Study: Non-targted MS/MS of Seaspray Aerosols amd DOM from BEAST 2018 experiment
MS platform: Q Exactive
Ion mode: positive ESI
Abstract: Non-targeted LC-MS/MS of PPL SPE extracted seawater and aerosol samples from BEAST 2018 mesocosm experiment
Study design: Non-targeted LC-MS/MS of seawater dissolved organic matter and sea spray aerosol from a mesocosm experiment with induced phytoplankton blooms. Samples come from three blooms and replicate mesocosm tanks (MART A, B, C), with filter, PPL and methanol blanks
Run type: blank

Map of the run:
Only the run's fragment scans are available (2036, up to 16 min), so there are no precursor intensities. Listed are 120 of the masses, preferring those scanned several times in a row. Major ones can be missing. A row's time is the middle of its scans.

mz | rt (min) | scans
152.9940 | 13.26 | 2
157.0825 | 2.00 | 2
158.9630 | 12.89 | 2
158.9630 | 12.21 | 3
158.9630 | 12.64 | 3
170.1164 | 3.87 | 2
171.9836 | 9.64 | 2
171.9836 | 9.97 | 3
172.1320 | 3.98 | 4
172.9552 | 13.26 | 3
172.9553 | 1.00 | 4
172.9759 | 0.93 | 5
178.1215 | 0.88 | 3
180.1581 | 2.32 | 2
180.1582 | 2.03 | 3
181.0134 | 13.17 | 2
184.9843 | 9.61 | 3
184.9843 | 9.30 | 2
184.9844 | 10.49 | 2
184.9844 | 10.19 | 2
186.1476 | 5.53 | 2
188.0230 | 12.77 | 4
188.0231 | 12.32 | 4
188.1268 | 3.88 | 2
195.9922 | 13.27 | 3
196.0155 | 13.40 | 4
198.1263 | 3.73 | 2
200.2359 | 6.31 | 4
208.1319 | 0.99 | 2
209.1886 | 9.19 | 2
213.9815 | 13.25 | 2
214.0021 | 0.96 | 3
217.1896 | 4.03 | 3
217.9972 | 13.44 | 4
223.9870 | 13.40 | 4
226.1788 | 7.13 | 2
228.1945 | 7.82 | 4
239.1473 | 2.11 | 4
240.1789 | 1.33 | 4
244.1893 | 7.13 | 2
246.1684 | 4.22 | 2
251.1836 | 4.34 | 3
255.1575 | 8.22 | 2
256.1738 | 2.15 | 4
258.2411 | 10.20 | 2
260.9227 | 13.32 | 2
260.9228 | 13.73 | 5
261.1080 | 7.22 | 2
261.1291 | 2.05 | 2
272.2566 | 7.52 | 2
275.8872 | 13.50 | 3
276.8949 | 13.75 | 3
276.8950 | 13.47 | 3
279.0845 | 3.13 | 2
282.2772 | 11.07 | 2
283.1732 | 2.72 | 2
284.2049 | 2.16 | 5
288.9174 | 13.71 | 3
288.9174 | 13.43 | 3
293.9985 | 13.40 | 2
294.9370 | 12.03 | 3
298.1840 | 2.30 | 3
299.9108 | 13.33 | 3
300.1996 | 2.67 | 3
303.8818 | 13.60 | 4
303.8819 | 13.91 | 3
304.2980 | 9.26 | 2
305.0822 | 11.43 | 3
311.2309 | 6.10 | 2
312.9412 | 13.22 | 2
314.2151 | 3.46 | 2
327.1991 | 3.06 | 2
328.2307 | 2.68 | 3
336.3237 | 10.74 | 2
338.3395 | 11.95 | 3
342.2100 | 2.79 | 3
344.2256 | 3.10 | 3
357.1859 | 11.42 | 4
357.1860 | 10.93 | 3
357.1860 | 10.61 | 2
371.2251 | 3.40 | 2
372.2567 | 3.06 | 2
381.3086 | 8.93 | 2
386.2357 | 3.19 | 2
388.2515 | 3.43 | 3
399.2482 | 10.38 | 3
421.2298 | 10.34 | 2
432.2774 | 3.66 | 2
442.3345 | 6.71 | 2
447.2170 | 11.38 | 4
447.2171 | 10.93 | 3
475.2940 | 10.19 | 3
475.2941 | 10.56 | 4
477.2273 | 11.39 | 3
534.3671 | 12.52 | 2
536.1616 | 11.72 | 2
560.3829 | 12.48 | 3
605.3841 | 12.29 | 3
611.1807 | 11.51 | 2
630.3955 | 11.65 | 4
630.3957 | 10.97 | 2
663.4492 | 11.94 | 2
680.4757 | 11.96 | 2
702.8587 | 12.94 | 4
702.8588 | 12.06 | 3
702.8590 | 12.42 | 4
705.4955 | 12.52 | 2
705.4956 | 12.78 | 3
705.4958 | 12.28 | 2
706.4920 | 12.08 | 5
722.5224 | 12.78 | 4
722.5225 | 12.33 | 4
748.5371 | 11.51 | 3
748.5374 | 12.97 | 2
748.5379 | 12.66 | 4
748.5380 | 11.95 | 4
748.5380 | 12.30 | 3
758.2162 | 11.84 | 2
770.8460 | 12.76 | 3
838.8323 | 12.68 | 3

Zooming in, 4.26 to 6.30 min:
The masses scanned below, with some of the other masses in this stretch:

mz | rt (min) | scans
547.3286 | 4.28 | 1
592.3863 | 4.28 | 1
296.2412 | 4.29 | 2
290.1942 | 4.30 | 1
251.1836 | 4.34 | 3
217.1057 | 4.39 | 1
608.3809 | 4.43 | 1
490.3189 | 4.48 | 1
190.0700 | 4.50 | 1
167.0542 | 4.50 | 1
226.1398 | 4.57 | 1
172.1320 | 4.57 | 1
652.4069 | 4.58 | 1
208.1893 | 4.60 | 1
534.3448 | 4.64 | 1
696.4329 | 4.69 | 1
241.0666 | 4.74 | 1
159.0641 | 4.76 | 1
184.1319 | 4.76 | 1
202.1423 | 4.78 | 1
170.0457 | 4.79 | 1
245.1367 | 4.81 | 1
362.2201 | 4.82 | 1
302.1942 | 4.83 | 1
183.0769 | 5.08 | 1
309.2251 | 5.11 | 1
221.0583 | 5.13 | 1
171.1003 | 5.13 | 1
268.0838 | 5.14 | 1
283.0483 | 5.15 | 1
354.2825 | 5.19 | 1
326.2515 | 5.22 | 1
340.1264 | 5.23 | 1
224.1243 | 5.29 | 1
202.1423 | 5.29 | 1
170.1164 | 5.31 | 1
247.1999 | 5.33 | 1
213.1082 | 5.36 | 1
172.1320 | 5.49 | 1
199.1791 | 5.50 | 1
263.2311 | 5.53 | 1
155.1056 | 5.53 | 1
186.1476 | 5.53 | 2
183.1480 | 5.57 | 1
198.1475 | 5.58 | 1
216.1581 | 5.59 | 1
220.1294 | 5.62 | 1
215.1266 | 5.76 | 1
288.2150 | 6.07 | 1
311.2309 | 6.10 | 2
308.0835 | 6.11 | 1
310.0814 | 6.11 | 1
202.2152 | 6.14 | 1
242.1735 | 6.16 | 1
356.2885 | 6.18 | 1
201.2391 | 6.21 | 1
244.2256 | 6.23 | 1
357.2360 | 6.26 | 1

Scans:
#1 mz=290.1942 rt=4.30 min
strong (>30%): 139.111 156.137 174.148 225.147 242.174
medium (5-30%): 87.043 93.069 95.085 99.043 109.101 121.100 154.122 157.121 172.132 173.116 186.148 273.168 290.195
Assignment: Tentative composition C14H28NO5+.
Peaks: m/z 87.043 C4H7O2+; m/z 93.069 C7H9+; m/z 95.085 C7H11+; m/z 99.043 C5H7O2+; m/z 109.101 C8H13+; m/z 121.100 C9H13+; m/z 139.111 C9H15O+; m/z 154.122 C9H16NO+; m/z 156.137 C9H18NO+; m/z 157.121 C9H17O2+; m/z 172.132 C9H18NO2+; m/z 173.116 C9H17O3+; m/z 174.148 C9H20NO2+; m/z 186.148 C10H20NO2+; m/z 225.147 C13H21O3+; m/z 242.174 C13H24NO3+ loss of CH4O2; m/z 273.168 C14H25O5+ loss of NH3; m/z 290.195 C14H28NO5+ precursor

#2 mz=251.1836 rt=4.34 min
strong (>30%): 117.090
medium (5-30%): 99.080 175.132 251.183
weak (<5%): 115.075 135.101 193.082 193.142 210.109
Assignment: Composition C12H27O5+; not identified further. Likely class: Organooxygen compounds.
Peaks: m/z 99.080 C6H11O+; m/z 117.090 C6H13O2+; m/z 175.132 C9H19O3+ loss of C3H8O2; m/z 251.183 C12H27O5+ precursor

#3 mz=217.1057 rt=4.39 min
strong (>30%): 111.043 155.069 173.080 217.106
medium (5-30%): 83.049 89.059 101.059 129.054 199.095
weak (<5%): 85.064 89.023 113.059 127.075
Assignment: Composition C10H17O5+; not identified further.
Peaks: m/z 83.049 C5H7O+; m/z 89.059 C4H9O2+; m/z 101.059 C5H9O2+; m/z 111.043 C6H7O2+; m/z 127.075 C7H11O2+ loss of C3H6O3; m/z 129.054 C6H9O3+ loss of C4H8O2; m/z 155.069 C8H11O3+ loss of C2H6O2; m/z 173.080 C8H13O4+ loss of C2H4O; m/z 199.095 C10H15O4+ loss of H2O; m/z 217.106 C10H17O5+ precursor

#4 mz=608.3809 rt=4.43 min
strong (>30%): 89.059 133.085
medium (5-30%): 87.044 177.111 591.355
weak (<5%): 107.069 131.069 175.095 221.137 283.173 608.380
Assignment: Tentative: HO-PEG13-OH (C26H54O14, [M+NH4]+), OCCOCCOCCOCCOCCOCCOCCOCCOCCOCCOCCOCCOCCO, or a close isomer.
Peaks: m/z 87.044 C4H7O2+; m/z 89.059 C4H9O2+; m/z 133.085 C6H13O3+; m/z 177.111 C8H17O4+; m/z 221.137 C10H21O5+; m/z 591.355 C26H55O14+ loss of NH3; m/z 608.380 C26H58NO14+ precursor

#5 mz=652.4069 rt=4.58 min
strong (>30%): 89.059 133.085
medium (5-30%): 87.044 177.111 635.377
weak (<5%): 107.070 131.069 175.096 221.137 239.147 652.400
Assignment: C28H58O15, [M+NH4]+: HO-PEG14-OH or an isomer (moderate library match). OCCOCCOCCOCCOCCOCCOCCOCCOCCOCCOCCOCCOCCOCCO.
Peaks: m/z 87.044 C4H7O2+; m/z 89.059 C4H9O2+; m/z 131.069 C6H11O3+; m/z 133.085 C6H13O3+; m/z 175.096 C8H15O4+; m/z 177.111 C8H17O4+; m/z 221.137 C10H21O5+; m/z 652.400 C28H62NO15+ precursor

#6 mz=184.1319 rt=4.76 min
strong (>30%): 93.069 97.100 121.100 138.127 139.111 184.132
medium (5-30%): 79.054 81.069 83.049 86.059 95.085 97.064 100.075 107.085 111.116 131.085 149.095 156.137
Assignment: Composition C10H18NO2+; not identified further.
Peaks: m/z 79.054 C6H7+; m/z 81.069 C6H9+; m/z 83.049 C5H7O+; m/z 86.059 C4H8NO+ loss of C6H10O; m/z 93.069 C7H9+ loss of C3H9NO2; m/z 95.085 C7H11+ loss of C3H7NO2; m/z 97.064 C6H9O+ loss of C4H9NO; m/z 97.100 C7H13+ loss of C3H5NO2; m/z 100.075 C5H10NO+ loss of C5H8O; m/z 107.085 C8H11+ loss of C2H7NO2; m/z 111.116 C8H15+ loss of C2H3NO2; m/z 121.100 C9H13+ loss of CH5NO2; m/z 131.085 C10H11+ loss of 2 H2O + NH3; m/z 138.127 C9H16N+ loss of CH2O2; m/z 139.111 C9H15O+ loss of CH3NO; m/z 149.095 C10H13O+ loss of H2O + NH3; m/z 156.137 C9H18NO+ loss of CO; m/z 184.132 C10H18NO2+ precursor

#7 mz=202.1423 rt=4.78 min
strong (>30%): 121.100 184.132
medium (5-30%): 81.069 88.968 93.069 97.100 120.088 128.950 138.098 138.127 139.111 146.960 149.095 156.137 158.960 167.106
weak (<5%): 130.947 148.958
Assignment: C10H20NO3+; most likely C10H19NO3 as [M+H]+. No structure assigned.
Possible structures for C10H19NO3 [M+H]+ (probability): 10-amino-10-oxodecanoic acid, NC(=O)CCCCCCCCC(=O)O 46%; other 54%
Peaks: m/z 81.069 C6H9+; m/z 93.069 C7H9+; m/z 97.100 C7H13+; m/z 121.100 C9H13+; m/z 138.127 C9H16N+ loss of CH2O2 + H2O; m/z 139.111 C9H15O+ loss of CH5NO2; m/z 149.095 C10H13O+ loss of 2 H2O + NH3; m/z 156.137 C9H18NO+ loss of CH2O2; m/z 167.106 C10H15O2+ loss of H2O + NH3; m/z 184.132 C10H18NO2+ loss of H2O

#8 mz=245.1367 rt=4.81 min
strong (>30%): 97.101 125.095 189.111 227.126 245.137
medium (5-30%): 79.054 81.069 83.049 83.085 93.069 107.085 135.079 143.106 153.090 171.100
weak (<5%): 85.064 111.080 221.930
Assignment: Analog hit: Diethyl 2-methyl-3-oxosuccinate | CCOC(=O)C(=O)C(C)C(=O)OCC | [M+H]+ | delta +42.0470 | +C3H6. Ion C12H21O5+, neutral C12H20O5. The scaffold is a hypothesis.
Peaks: m/z 79.054 C6H7+; m/z 81.069 C6H9+; m/z 83.085 C6H11+; m/z 93.069 C7H9+; m/z 97.101 C7H13+; m/z 107.085 C8H11+; m/z 111.080 C7H11O+; m/z 125.095 C8H13O+; m/z 135.079 C9H11O+; m/z 153.090 C9H13O2+ loss of C3H8O3; m/z 171.100 C9H15O3+ loss of C3H6O2; m/z 189.111 C9H17O4+ loss of C3H4O; m/z 245.137 C12H21O5+ precursor

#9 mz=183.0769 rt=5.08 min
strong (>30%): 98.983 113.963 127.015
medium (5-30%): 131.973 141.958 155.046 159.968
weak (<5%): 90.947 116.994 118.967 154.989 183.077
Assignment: Triethyl phosphate, CCOP(=O)(OCC)OCC; C6H15O4P, [M+H]+. No standard was run. Likely class: Organic phosphoric acids and derivatives.
Possible structures for C6H15O4P [M+H]+ (probability): Triethyl phosphate, CCOP(=O)(OCC)OCC 97%; other 3%
Peaks: m/z 98.983 H4O4P+ loss of C6H12; m/z 127.015 C2H8O4P+ loss of C4H8; m/z 155.046 C4H12O4P+ loss of C2H4; m/z 183.077 C6H16O4P+ precursor

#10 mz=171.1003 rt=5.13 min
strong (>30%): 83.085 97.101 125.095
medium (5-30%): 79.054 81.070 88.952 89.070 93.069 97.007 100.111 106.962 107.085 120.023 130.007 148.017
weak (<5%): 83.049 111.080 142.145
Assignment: Composition C9H15O3+; not identified further.
Peaks: m/z 79.054 C6H7+ loss of C3H8O3; m/z 81.070 C6H9+ loss of C3H6O3; m/z 83.049 C5H7O+ loss of C4H8O2; m/z 83.085 C6H11+ loss of C3H4O3; m/z 93.069 C7H9+ loss of C2H6O3; m/z 97.101 C7H13+ loss of C2H2O3; m/z 107.085 C8H11+ loss of CH2O2 + H2O; m/z 111.080 C7H11O+ loss of C2H4O2; m/z 125.095 C8H13O+ loss of CH2O2

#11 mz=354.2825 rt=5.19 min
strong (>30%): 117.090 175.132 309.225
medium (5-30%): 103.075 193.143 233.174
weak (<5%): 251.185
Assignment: C17H40NO6+; most likely C17H36O6 as [M+NH4]+. No structure assigned. Likely class: Organooxygen compounds.
Possible structures for C17H36O6 [M+NH4]+ (probability): CCOCC(C)OCC(C)OCC(C)OCC(C)OCC(C)O 43%; CCOC(C)COC(C)COC(C)COC(C)COC(C)CO 11%; CCOCCCOCCCOCCCOCCCOCCCO (in silico) 3%; other 43%
Peaks: m/z 103.075 C5H11O2+; m/z 117.090 C6H13O2+; m/z 175.132 C9H19O3+; m/z 193.143 C9H21O4+; m/z 309.225 C15H33O6+ loss of C2H7N

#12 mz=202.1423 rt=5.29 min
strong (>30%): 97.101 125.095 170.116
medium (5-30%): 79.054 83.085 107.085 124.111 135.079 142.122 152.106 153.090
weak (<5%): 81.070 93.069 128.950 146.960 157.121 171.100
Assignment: Composition C10H20NO3+; not identified further. Likely class: Fatty Acyls.
Peaks: m/z 79.054 C6H7+; m/z 83.085 C6H11+; m/z 93.069 C7H9+; m/z 97.101 C7H13+; m/z 107.085 C8H11+; m/z 124.111 C8H14N+ loss of C2H6O3; m/z 125.095 C8H13O+ loss of C2H7NO2; m/z 135.079 C9H11O+; m/z 142.122 C8H16NO+ loss of C2H4O2; m/z 152.106 C9H14NO+; m/z 153.090 C9H13O2+; m/z 170.116 C9H16NO2+ loss of CH4O

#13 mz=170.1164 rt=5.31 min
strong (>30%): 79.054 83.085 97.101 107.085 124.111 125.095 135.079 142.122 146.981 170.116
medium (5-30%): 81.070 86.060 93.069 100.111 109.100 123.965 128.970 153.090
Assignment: Composition C9H16NO2+; not identified further. Possibly formed in the source.
Peaks: m/z 79.054 C6H7+ loss of C3H9NO2; m/z 81.070 C6H9+ loss of C3H7NO2; m/z 83.085 C6H11+ loss of C3H5NO2; m/z 86.060 C4H8NO+ loss of C5H8O; m/z 93.069 C7H9+ loss of C2H7NO2; m/z 97.101 C7H13+ loss of C2H3NO2; m/z 100.111 C6H14N+ loss of C3H2O2; m/z 107.085 C8H11+ loss of CH5NO2; m/z 109.100 C8H13+ loss of CH3NO2; m/z 124.111 C8H14N+ loss of CH2O2; m/z 125.095 C8H13O+ loss of CH3NO; m/z 135.079 C9H11O+ loss of H2O + NH3; m/z 142.122 C8H16NO+ loss of CO; m/z 153.090 C9H13O2+ loss of NH3; m/z 170.116 C9H16NO2+ precursor

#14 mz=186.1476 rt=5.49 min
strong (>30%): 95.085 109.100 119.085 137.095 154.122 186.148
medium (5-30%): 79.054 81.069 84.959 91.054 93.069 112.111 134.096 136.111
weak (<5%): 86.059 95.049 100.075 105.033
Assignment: Composition C10H20NO2+; not identified further.
Peaks: m/z 79.054 C6H7+; m/z 81.069 C6H9+; m/z 91.054 C7H7+; m/z 93.069 C7H9+; m/z 95.085 C7H11+ loss of C3H9NO2; m/z 100.075 C5H10NO+ loss of C5H10O; m/z 109.100 C8H13+ loss of C2H7NO2; m/z 112.111 C7H14N+ loss of C3H6O2; m/z 119.085 C9H11+; m/z 134.096 C9H12N+; m/z 136.111 C9H14N+; m/z 137.095 C9H13O+; m/z 154.122 C9H16NO+ loss of CH4O; m/z 186.148 C10H20NO2+ precursor

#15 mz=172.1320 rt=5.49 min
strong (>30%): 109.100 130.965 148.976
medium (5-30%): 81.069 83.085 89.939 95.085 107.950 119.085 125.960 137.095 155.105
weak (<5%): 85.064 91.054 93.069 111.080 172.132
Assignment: C9H18NO2+; most likely C9H14O2 as [M+NH4]+. No structure assigned. Much of the strong signal is not assigned to this ion.

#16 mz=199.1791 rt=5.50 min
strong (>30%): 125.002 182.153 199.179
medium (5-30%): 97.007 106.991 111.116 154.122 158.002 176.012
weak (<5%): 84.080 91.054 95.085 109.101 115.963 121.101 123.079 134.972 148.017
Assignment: Tentative composition C11H23N2O+. The call may need more than this one scan.

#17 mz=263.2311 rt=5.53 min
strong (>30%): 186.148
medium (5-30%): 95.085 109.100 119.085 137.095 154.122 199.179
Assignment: Tentative formulas, best first: C13H31N2O3+, score 0.65. If right, neutral C13H30N2O3, [M+H]+. If C13H31N2O3+: fragments: 199.179 C11H23N2O+, 186.148 C10H20NO2+, 137.095 C9H13O+, 119.085 C9H11+, 109.100 C8H13+, 95.085 C7H11+. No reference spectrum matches.

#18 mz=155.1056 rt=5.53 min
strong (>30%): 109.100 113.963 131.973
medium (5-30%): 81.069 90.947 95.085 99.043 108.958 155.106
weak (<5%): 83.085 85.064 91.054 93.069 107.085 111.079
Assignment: Appears at about the same time as scan 15, and together they fit one molecule, C9H14O2, as [M+NH4]+ there and [M+H]+ here. So this ion is probably C9H15O2+.

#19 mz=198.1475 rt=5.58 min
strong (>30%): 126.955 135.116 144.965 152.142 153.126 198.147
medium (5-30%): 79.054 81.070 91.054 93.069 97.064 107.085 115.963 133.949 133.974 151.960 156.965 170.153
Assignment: Composition C11H20NO2+; not identified further.
Peaks: m/z 79.054 C6H7+; m/z 81.070 C6H9+; m/z 91.054 C7H7+; m/z 93.069 C7H9+; m/z 97.064 C6H9O+; m/z 107.085 C8H11+ loss of C3H9NO2; m/z 135.116 C10H15+ loss of CH5NO2; m/z 152.142 C10H18N+ loss of CH2O2; m/z 153.126 C10H17O+ loss of CH3NO; m/z 170.153 C10H20NO+ loss of CO; m/z 198.147 C11H20NO2+ precursor

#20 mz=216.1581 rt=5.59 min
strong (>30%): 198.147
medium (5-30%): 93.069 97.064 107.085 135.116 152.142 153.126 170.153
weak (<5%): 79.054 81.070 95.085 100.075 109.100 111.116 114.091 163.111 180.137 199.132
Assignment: C11H22NO3+; most likely C11H21NO3 as [M+H]+. No structure assigned.
Possible structures for C11H21NO3 [M+H]+ (probability): 11-amino-11-oxoundecanoic acid, NC(=O)CCCCCCCCCC(=O)O (in silico) 19%; 11-amino-2-oxoundecanoic acid, NCCCCCCCCCC(=O)C(=O)O 3%; other 78%
Peaks: m/z 93.069 C7H9+; m/z 97.064 C6H9O+; m/z 107.085 C8H11+; m/z 135.116 C10H15+; m/z 152.142 C10H18N+ loss of CH2O2 + H2O; m/z 153.126 C10H17O+ loss of CH5NO2; m/z 163.111 C11H15O+ loss of 2 H2O + NH3; m/z 170.153 C10H20NO+ loss of CH2O2; m/z 180.137 C11H18NO+ loss of 2 H2O; m/z 198.147 C11H20NO2+ loss of H2O

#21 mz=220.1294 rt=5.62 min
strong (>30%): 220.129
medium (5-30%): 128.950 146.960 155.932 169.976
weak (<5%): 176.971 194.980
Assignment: Composition C11H19NNaO2+; not identified further. Another ion of the same compound would help confirm this.

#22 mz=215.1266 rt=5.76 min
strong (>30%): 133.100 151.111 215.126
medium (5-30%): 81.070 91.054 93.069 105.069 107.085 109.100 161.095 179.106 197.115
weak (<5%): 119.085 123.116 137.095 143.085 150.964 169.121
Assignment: Tentative: 2-Undecenedioic acid (C11H18O4, [M+H]+), O=C(O)C=CCCCCCCCC(=O)O, or a close isomer. (Lipids and lipid-like molecules / Fatty Acyls).
Peaks: m/z 81.070 C6H9+; m/z 91.054 C7H7+; m/z 93.069 C7H9+; m/z 105.069 C8H9+; m/z 107.085 C8H11+; m/z 109.100 C8H13+; m/z 123.116 C9H15+ loss of C2H4O4; m/z 133.100 C10H13+; m/z 151.111 C10H15O+ loss of CH2O2 + H2O; m/z 215.126 C11H19O4+ precursor

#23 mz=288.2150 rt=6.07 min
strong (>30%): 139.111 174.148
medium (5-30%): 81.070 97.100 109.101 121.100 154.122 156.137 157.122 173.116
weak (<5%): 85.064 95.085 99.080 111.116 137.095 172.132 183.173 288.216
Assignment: Composition C15H30NO4+; not identified further.
Peaks: m/z 81.070 C6H9+; m/z 85.064 C5H9O+; m/z 97.100 C7H13+; m/z 109.101 C8H13+; m/z 121.100 C9H13+; m/z 139.111 C9H15O+; m/z 154.122 C9H16NO+; m/z 156.137 C9H18NO+; m/z 157.122 C9H17O2+; m/z 172.132 C9H18NO2+; m/z 173.116 C9H17O3+; m/z 174.148 C9H20NO2+; m/z 288.216 C15H30NO4+ precursor

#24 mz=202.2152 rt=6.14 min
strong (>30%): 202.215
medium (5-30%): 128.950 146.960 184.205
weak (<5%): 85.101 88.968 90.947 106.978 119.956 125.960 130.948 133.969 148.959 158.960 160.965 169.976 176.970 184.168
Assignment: Mass differences fit H2O to 184.205. Formula: undetermined. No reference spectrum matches.

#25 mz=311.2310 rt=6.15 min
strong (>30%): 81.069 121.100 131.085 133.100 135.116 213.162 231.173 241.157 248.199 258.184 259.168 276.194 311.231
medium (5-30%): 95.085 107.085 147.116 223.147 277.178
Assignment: Mass differences fit H2O + NH3 to 276.194. Tentative formulas, best first: C17H31N2O3+, score 0.70. If C17H31N2O3+: fragments: 276.194 C17H26NO2+, 258.184 C17H24NO+, 248.199 C16H26NO+, 231.173 C16H23O+, 213.162 C16H21+, 147.116 C11H15+, 135.116 C10H15+, 133.100 C10H13+, 131.085 C10H11+, 121.100 C9H13+, 107.085 C8H11+, 95.085 C7H11+, 81.069 C6H9+. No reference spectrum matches.

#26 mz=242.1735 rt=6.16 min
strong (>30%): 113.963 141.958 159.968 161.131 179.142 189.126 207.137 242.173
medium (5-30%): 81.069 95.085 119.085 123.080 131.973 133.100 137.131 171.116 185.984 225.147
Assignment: Composition C13H24NO3+; not identified further.
Peaks: m/z 81.069 C6H9+; m/z 95.085 C7H11+; m/z 119.085 C9H11+; m/z 123.080 C8H11O+; m/z 133.100 C10H13+; m/z 137.131 C10H17+; m/z 161.131 C12H17+; m/z 171.116 C13H15+; m/z 179.142 C12H19O+ loss of CH5NO2; m/z 189.126 C13H17O+ loss of 2 H2O + NH3; m/z 207.137 C13H19O2+ loss of H2O + NH3; m/z 225.147 C13H21O3+ loss of NH3; m/z 242.173 C13H24NO3+ precursor

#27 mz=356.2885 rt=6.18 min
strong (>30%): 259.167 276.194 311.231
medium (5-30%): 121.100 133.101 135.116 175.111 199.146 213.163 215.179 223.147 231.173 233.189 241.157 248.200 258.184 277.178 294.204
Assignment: Mass differences fit C2H7N to 311.231. Formula: undetermined. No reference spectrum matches.

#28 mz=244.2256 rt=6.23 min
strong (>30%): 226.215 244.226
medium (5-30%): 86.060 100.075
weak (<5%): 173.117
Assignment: C14H30NO2+; most likely C14H29NO2 as [M+H]+. No structure assigned.
Peaks: m/z 86.060 C4H8NO+; m/z 100.075 C5H10NO+; m/z 226.215 C14H28NO+ loss of H2O; m/z 244.226 C14H30NO2+ precursor

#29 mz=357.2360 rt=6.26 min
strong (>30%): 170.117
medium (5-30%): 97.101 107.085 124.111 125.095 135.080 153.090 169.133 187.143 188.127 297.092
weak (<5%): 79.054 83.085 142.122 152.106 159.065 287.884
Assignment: C18H33N2O5+; most likely C18H32N2O5 as [M+H]+. No structure assigned.
Possible structures for C18H32N2O5 [M+H]+ (probability): NC(=O)CCCCCCCC(=O)NC(=O)CCCCCCCC(=O)O (in silico) 19%; other 81%
Peaks: m/z 97.101 C7H13+; m/z 107.085 C8H11+; m/z 124.111 C8H14N+; m/z 125.095 C8H13O+; m/z 135.080 C9H11O+; m/z 142.122 C8H16NO+; m/z 153.090 C9H13O2+; m/z 169.133 C9H17N2O+; m/z 170.117 C9H16NO2+; m/z 187.143 C9H19N2O2+; m/z 188.127 C9H18NO3+

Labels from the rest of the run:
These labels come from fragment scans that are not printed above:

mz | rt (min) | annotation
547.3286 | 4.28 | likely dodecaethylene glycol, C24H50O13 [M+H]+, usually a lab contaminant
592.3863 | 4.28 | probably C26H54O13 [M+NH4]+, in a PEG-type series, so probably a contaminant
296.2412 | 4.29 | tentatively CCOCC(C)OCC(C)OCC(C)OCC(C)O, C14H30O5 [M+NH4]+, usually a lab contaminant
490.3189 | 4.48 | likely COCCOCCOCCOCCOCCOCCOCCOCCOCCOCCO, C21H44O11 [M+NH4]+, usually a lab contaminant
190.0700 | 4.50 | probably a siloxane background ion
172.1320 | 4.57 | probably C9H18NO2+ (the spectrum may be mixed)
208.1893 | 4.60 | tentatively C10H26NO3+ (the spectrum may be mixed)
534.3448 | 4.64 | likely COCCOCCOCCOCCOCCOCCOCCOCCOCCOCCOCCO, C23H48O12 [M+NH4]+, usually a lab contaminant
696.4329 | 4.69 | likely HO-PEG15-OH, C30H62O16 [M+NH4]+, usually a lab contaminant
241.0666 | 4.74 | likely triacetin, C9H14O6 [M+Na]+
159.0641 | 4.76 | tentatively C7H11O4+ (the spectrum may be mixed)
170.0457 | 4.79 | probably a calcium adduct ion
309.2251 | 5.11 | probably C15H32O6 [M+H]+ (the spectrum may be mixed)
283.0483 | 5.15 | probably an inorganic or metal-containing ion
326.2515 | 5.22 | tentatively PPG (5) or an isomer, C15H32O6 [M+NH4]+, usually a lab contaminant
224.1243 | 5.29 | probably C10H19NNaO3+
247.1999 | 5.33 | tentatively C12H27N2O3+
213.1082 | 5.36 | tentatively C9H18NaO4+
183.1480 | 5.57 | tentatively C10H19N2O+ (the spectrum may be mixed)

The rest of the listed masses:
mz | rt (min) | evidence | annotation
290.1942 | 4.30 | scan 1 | tentatively C14H28NO5+
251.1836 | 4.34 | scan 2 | C12H27O5+
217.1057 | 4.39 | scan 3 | C10H17O5+
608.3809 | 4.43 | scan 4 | tentatively HO-PEG13-OH or an isomer, C26H54O14 [M+NH4]+, usually a lab contaminant
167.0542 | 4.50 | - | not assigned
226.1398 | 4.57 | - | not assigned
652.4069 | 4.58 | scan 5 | tentatively HO-PEG14-OH or an isomer, C28H58O15 [M+NH4]+, usually a lab contaminant
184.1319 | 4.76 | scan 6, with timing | probably [M+H-H2O]+ of the molecule that gives 202.1423 (C10H19NO3)
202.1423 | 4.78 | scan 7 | probably C10H19NO3 [M+H]+
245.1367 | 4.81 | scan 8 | probably C12H20O5 [M+H]+
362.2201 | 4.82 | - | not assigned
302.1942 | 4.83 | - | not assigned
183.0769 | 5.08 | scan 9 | Triethyl phosphate, C6H15O4P [M+H]+, usually a lab contaminant
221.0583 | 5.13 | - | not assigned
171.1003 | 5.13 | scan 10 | C9H15O3+
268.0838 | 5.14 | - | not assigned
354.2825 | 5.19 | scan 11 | probably C17H36O6 [M+NH4]+
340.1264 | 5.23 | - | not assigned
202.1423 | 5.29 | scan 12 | C10H20NO3+
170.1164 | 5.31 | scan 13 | C9H16NO2+
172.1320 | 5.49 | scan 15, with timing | probably [M+NH4]+ of the molecule that gives 155.1056 (C9H14O2)
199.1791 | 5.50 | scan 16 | tentatively C11H23N2O+
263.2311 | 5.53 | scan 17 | not assigned
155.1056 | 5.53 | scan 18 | probably C9H14O2 [M+H]+ (the spectrum may be mixed)
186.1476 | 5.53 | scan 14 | C10H20NO2+
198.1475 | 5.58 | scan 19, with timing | probably [M+H-H2O]+ of the molecule that gives 216.1581 (C11H21NO3)
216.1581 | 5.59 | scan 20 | probably C11H21NO3 [M+H]+
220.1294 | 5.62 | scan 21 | probably C11H19NNaO2+
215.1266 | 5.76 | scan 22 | tentatively 2-Undecenedioic acid or an isomer, C11H18O4 [M+H]+
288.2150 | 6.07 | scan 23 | C15H30NO4+
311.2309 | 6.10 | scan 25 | not assigned
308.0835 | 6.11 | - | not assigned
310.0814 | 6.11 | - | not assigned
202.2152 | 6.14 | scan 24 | not assigned
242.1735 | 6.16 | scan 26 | C13H24NO3+
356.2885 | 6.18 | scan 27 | not assigned
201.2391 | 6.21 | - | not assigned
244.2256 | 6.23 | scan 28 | probably C14H29NO2 [M+H]+
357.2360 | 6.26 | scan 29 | probably C18H32N2O5 [M+H]+

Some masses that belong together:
- At 4.78 min, 2 masses probably come from one molecule, C10H19NO3: 202.1423 [M+H]+ and 184.1319 [M+H-H2O]+.
- At 5.53 min, 2 masses probably come from one molecule, C9H14O2: 155.1056 [M+H]+ and 172.1320 [M+NH4]+.
- At 5.59 min, 2 masses probably come from one molecule, C11H21NO3: 216.1581 [M+H]+ and 198.1475 [M+H-H2O]+.